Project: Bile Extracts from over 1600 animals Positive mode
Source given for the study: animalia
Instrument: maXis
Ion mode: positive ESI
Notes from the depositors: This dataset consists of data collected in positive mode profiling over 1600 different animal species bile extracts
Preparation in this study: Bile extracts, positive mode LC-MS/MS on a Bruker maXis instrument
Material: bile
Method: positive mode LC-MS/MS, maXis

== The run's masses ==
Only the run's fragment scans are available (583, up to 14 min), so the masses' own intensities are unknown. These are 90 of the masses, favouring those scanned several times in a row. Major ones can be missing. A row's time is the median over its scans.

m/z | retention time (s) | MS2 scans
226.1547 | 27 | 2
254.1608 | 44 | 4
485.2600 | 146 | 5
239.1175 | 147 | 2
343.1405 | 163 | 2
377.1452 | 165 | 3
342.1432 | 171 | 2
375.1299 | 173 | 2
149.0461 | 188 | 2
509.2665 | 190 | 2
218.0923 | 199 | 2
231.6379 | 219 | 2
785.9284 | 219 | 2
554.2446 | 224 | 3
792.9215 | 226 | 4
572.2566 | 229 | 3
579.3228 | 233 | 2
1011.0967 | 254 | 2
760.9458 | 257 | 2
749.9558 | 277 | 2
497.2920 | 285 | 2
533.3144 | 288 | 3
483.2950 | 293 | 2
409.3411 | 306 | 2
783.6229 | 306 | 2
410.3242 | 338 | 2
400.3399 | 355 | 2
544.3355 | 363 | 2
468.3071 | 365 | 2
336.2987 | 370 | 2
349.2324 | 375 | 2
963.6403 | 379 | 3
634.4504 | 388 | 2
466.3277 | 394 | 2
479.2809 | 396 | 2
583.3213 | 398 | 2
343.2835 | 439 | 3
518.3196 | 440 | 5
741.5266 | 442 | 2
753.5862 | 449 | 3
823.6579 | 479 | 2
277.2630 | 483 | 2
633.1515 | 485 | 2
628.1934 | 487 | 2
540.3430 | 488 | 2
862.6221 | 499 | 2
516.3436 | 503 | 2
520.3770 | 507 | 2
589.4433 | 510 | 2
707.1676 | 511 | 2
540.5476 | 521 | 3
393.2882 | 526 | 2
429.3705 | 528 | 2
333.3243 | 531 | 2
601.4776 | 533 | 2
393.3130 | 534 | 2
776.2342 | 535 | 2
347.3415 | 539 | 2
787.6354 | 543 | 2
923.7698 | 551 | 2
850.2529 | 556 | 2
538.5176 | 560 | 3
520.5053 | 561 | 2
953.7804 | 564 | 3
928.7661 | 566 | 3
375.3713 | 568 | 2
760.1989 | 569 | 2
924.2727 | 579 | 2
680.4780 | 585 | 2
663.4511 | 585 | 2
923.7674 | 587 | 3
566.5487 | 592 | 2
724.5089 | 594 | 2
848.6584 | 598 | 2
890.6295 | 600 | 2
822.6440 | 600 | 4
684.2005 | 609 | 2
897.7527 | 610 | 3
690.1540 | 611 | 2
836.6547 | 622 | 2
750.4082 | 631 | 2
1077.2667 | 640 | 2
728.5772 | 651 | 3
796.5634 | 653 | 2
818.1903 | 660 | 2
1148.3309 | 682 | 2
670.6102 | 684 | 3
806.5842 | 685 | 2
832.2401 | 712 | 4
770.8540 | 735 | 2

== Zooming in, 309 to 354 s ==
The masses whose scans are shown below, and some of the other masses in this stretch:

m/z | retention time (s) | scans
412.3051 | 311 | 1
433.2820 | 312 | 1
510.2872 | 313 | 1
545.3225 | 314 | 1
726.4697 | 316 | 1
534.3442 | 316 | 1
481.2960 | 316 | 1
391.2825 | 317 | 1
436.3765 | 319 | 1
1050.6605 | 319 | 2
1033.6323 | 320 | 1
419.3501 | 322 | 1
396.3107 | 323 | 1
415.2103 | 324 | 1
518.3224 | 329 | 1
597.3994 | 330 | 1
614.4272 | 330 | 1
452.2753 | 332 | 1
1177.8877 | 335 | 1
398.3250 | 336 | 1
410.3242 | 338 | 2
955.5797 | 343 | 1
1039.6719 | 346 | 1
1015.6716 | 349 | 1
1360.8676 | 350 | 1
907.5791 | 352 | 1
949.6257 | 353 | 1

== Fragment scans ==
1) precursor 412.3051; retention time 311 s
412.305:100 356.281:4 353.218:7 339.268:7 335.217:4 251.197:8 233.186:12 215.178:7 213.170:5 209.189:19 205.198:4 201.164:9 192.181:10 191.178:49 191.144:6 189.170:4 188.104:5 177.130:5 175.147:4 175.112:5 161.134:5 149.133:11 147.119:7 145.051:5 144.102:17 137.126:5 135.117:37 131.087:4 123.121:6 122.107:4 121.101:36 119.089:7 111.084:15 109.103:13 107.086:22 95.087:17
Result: Ion formula probably C23H42NO5+. This scan alone may not settle the call.
Peaks:
- 95.087 C7H11+
- 107.086 C8H11+
- 121.101 C9H13+
- 131.087 C10H11+
- 135.117 C10H15+
- 144.102 C7H14NO2+
- 145.051 C6H9O4+
- 149.133 C11H17+
- 161.134 C12H17+
- 175.112 C12H15O+
- 175.147 C13H19+
- 191.144 C13H19O+
- 191.178 C14H23+
- 201.164 C15H21+
- 209.189 C14H25O+
- 215.178 C16H23+
- 356.281 C20H38NO4+ loss of C3H4O
- 412.305 C23H42NO5+ (precursor)

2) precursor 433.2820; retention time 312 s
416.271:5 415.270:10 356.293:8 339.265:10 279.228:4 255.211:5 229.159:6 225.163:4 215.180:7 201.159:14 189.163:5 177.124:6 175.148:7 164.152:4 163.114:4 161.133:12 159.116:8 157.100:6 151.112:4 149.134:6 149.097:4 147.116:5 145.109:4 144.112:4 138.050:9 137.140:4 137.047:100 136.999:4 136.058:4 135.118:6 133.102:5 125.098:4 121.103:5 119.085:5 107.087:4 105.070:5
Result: Precursor loses H2O to 415.270. Low-mass fragments fit 161.133 C12H17+, 149.134 C11H17+, 135.118 C10H15+, 121.103 C9H13+. Candidate ion formulas, none certain: C23H37N4O4+ 0.15.

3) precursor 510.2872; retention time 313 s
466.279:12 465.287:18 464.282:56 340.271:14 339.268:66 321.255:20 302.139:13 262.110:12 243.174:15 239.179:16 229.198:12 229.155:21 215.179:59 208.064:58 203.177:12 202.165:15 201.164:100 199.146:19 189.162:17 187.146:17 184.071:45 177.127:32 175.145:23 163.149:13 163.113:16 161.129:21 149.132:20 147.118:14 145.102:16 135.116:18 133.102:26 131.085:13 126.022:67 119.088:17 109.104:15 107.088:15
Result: Precursor loses CH2O2 to 464.282. Low-mass fragments fit 163.149 C12H19+, 147.118 C11H15+.

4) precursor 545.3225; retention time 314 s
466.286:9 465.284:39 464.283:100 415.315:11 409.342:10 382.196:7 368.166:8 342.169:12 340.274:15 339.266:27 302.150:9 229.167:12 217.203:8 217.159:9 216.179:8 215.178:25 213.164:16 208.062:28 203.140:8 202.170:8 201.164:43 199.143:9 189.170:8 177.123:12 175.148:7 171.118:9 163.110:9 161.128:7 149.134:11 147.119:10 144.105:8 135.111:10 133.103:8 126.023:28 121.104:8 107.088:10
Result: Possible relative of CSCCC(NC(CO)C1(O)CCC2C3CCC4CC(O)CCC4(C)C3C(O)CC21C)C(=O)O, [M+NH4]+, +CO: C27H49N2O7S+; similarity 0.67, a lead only.

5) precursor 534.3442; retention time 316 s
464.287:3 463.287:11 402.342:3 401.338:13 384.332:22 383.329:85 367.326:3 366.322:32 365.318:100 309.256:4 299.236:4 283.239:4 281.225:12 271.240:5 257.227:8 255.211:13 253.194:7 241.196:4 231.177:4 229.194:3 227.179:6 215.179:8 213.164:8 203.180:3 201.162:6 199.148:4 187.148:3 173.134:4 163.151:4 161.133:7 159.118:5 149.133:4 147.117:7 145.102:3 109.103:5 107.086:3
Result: Ion formula probably C27H52NO7S+.

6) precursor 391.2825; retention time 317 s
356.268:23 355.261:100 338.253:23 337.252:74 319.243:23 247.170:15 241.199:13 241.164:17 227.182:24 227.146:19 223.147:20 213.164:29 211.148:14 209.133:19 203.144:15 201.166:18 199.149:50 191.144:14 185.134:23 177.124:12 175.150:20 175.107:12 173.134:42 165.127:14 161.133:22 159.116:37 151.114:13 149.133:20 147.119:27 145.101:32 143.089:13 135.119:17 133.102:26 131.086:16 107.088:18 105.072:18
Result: Ion C24H39O4+, likely [M+H]+ of C24H38O4; structure open. Class: Steroids and steroid derivatives.
Chance of each structure:
- CC(CCC(=O)O)C1CCC2C3CC(=O)C4CC(O)CCC4(C)C3CCC12C as [M+H]+ 0.16
- 3beta,7beta-Dihydroxychol-5-en-24-oic Acid, CC(CCC(=O)O)C1CCC2C3C(O)C=C4CC(O)CCC4(C)C3CCC12C as [M+H]+ 0.06
- Muricholic acid, CC(CCC(=O)O)C1CCC2C3C(O)C(O)C4CC(O)CCC4(C)C3CCC12C as [M+H-H2O]+ 0.04
- 12alpha-hydroxy-3-oxo-5beta-cholan-24-oate, CC(CCC(=O)O)C1CCC2C3CCC4CC(=O)CCC4(C)C3CC(O)C12C as [M+H]+ 0.04
- none of these 0.70
Peaks:
- 131.086 C10H11+
- 133.102 C10H13+
- 145.101 C11H13+
- 149.133 C11H17+
- 159.116 C12H15+
- 161.133 C12H17+
- 165.127 C11H17O+
- 173.134 C13H17+
- 185.134 C14H17+
- 191.144 C13H19O+
- 199.149 C15H19+ loss of C9H20O4
- 203.144 C14H19O+ loss of C10H20O3
- 209.133 C16H17+
- 211.148 C16H19+
- 213.164 C16H21+ loss of C8H18O4
- 227.182 C17H23+ loss of C7H16O4
- 247.170 C16H23O2+ loss of C8H16O2
- 319.243 C24H31+
- 337.252 C24H33O+ loss of 3 H2O
- 355.261 C24H35O2+ loss of 2 H2O

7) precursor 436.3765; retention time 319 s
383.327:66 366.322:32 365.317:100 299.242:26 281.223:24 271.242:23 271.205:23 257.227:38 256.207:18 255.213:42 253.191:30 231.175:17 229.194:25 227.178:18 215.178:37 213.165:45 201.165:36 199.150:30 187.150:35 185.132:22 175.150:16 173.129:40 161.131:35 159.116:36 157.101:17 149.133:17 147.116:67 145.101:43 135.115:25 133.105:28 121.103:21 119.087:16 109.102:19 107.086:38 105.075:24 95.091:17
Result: Ion C27H50NO3+, likely [M+NH4]+ of C27H46O3; structure open.
Chance of each structure for C27H46O3 [M+NH4]+:
- CC(C)=CCCC(C)C1CCC2C3C(O)CC4CC(O)CCC4(C)C3CC(O)C12C 0.11
- none of these 0.89
Peaks:
- 107.086 C8H11+
- 109.102 C8H13+
- 119.087 C9H11+
- 145.101 C11H13+
- 147.116 C11H15+
- 149.133 C11H17+
- 157.101 C12H13+
- 159.116 C12H15+
- 185.132 C14H17+
- 187.150 C14H19+
- 199.150 C15H19+
- 201.165 C15H21+
- 213.165 C16H21+
- 215.178 C16H23+
- 227.178 C17H23+
- 229.194 C17H25+
- 231.175 C16H23O+
- 365.317 C27H41+
- 383.327 C27H43O+ loss of 2 H2O + NH3

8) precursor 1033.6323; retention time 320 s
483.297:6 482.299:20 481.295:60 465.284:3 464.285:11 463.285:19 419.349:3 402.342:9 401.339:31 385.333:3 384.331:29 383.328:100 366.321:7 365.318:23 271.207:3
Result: Ion formula probably C54H97O14S2+.
Peaks:
- 365.318 C27H41+
- 383.328 C27H43O+
- 401.339 C27H45O2+

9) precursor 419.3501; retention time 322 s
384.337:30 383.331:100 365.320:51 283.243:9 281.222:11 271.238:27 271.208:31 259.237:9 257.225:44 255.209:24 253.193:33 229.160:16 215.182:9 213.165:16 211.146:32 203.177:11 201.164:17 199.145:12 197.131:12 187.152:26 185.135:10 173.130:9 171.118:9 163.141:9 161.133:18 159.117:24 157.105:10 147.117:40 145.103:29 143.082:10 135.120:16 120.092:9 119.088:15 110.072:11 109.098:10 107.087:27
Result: Appears at about the same time as scan 7, and together they fit one molecule, C27H46O3, as [M+NH4]+ there and [M+H]+ here. That would make the ion C27H47O3+.
Peaks:
- 107.087 C8H11+
- 147.117 C11H15+
- 159.117 C12H15+
- 161.133 C12H17+
- 171.118 C13H15+
- 201.164 C15H21+
- 211.146 C16H19+
- 213.165 C16H21+
- 215.182 C16H23+
- 229.160 C16H21O+
- 257.225 C19H29+ loss of C8H18O3
- 365.320 C27H41+ loss of 3 H2O
- 383.331 C27H43O+ loss of 2 H2O

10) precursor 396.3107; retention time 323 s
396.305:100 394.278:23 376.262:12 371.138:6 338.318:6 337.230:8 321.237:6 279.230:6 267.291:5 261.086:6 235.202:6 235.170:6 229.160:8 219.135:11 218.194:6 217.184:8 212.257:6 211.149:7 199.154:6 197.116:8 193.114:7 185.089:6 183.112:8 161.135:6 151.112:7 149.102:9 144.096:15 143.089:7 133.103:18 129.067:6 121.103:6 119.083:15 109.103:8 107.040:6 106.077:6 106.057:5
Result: Low-mass fragments fit 109.103 C8H13+.

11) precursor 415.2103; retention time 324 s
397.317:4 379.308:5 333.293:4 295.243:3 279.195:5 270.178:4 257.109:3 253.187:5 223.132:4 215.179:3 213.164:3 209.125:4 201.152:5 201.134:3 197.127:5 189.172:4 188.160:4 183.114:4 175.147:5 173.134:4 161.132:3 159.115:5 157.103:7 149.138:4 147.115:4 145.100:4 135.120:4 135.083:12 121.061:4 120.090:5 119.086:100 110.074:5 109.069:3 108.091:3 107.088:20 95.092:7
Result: Ion C24H31O6+, likely [M+H]+ of C24H30O6; structure open.
Peaks:
- 119.086 C9H11+
- 159.115 C12H15+
- 175.147 C13H19+
- 279.195 C17H27O3+ loss of C7H4O3

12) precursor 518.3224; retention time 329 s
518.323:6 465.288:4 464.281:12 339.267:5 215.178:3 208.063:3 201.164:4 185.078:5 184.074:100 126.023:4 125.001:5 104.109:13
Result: LPC 18:3, C26H48NO7P, [M+H]+; lysophosphatidylcholine by its class-specific fragments.
Peaks:
- 104.109 C5H14NO+
- 125.001 C2H6O4P+
- 184.074 C5H15NO4P+
- 201.164 C15H21+
- 464.281 C22H43NO7P+ loss of C4H6
- 518.323 C26H49NO7P+ (precursor)

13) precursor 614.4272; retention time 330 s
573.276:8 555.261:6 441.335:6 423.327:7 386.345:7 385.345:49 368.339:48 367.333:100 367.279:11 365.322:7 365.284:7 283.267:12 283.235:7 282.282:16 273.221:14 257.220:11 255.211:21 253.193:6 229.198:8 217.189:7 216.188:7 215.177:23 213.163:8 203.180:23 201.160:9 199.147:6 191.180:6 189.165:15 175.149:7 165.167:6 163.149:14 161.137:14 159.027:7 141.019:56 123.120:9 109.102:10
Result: Ion C33H60NO9+, likely [M+NH4]+ of C33H56O9; structure open.

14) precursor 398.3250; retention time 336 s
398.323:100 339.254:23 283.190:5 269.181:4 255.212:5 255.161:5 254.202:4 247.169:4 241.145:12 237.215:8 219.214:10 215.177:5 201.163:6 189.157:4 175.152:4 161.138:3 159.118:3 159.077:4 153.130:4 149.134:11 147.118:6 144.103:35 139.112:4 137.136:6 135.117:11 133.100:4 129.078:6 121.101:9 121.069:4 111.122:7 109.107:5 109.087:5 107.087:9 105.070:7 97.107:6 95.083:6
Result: Ion formula probably C23H44NO4+.
Peaks:
- 105.070 C8H9+
- 107.087 C8H11+
- 121.101 C9H13+
- 133.100 C10H13+
- 135.117 C10H15+
- 139.112 C9H15O+
- 144.103 C7H14NO2+
- 147.118 C11H15+
- 149.134 C11H17+
- 159.118 C12H15+
- 201.163 C15H21+
- 241.145 C13H21O4+ loss of C10H23N
- 255.161 C14H23O4+ loss of C9H21N
- 283.190 C16H27O4+ loss of C7H17N
- 339.254 C20H35O4+ loss of C3H9N
- 398.323 C23H44NO4+ (precursor)

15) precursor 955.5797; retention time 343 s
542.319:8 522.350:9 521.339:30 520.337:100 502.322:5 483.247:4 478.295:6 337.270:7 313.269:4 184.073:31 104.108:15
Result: Ion formula probably C46H89N2O14P2+. This scan alone may not settle the call. Some main peaks are unassigned, so the spectrum may be mixed.

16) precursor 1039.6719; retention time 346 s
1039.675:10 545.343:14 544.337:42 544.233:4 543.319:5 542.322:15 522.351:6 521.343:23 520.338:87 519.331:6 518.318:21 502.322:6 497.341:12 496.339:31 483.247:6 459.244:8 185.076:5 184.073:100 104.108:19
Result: A weak lead: LPC 18:2, C26H50NO7P, [2M+H]+. This ion alone may not settle the call.
Peaks:
- 104.108 C5H14NO+
- 184.073 C5H15NO4P+
- 1039.675 C52H101N2O14P2+ (precursor)

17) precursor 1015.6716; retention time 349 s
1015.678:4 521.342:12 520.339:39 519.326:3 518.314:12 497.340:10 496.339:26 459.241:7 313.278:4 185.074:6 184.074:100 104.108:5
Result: A weak lead: LPC 17:1, C25H50NO7P, [2M+H]+. This ion alone may not settle the call.
Peaks:
- 104.108 C5H14NO+
- 184.074 C5H15NO4P+
- 1015.678 C50H101N2O14P2+ (precursor)

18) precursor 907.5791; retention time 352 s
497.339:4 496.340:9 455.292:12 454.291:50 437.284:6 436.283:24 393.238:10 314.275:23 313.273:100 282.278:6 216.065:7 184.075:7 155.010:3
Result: Composition C42H89N2O14P2+; not identified further.
Peaks:
- 282.278 C18H36NO+
- 313.273 C19H37O3+

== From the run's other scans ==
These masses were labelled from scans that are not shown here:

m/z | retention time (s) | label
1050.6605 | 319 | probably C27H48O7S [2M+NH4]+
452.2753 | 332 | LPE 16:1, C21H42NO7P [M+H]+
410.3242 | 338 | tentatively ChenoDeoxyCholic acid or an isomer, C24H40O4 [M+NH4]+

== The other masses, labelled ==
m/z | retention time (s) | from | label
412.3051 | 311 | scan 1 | tentatively C23H42NO5+
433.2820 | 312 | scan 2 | unknown
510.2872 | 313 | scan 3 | unknown
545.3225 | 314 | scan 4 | unknown
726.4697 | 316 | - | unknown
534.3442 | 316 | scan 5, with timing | probably [M+NH4]+ of the molecule that gives 1050.6605 (C27H48O7S)
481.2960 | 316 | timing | probably [M+H-2H2O]+ of the molecule that gives 1050.6605 (C27H48O7S)
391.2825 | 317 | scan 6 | probably C24H38O4 [M+H]+
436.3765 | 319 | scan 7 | probably C27H46O3 [M+NH4]+
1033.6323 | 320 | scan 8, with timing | probably [2M+H]+ of the molecule that gives 1050.6605 (C27H48O7S)
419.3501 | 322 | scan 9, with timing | probably [M+H]+ of the molecule that gives 436.3765 (C27H46O3)
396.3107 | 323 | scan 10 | unknown
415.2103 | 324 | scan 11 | probably C24H30O6 [M+H]+
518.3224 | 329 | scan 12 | LPC 18:3, C26H48NO7P [M+H]+
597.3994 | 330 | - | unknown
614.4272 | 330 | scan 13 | probably C33H56O9 [M+NH4]+
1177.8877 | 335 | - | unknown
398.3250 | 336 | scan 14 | tentatively C23H44NO4+
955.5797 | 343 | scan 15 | tentatively C46H89N2O14P2+ (the spectrum may be mixed)
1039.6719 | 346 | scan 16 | tentatively LPC 18:2, C26H50NO7P [2M+H]+
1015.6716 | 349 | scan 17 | tentatively LPC 17:1, C25H50NO7P [2M+H]+
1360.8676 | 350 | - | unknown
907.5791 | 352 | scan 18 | C42H89N2O14P2+
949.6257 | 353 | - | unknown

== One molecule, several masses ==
- At 319 s, 2 masses probably come from one molecule, C27H46O3: 436.3765 [M+NH4]+ and 419.3501 [M+H]+.
- At 319 s, 4 masses probably come from one molecule, C27H48O7S: 1050.6605 [2M+NH4]+, 534.3442 [M+NH4]+, 481.2960 [M+H-2H2O]+ and 1033.6323 [2M+H]+.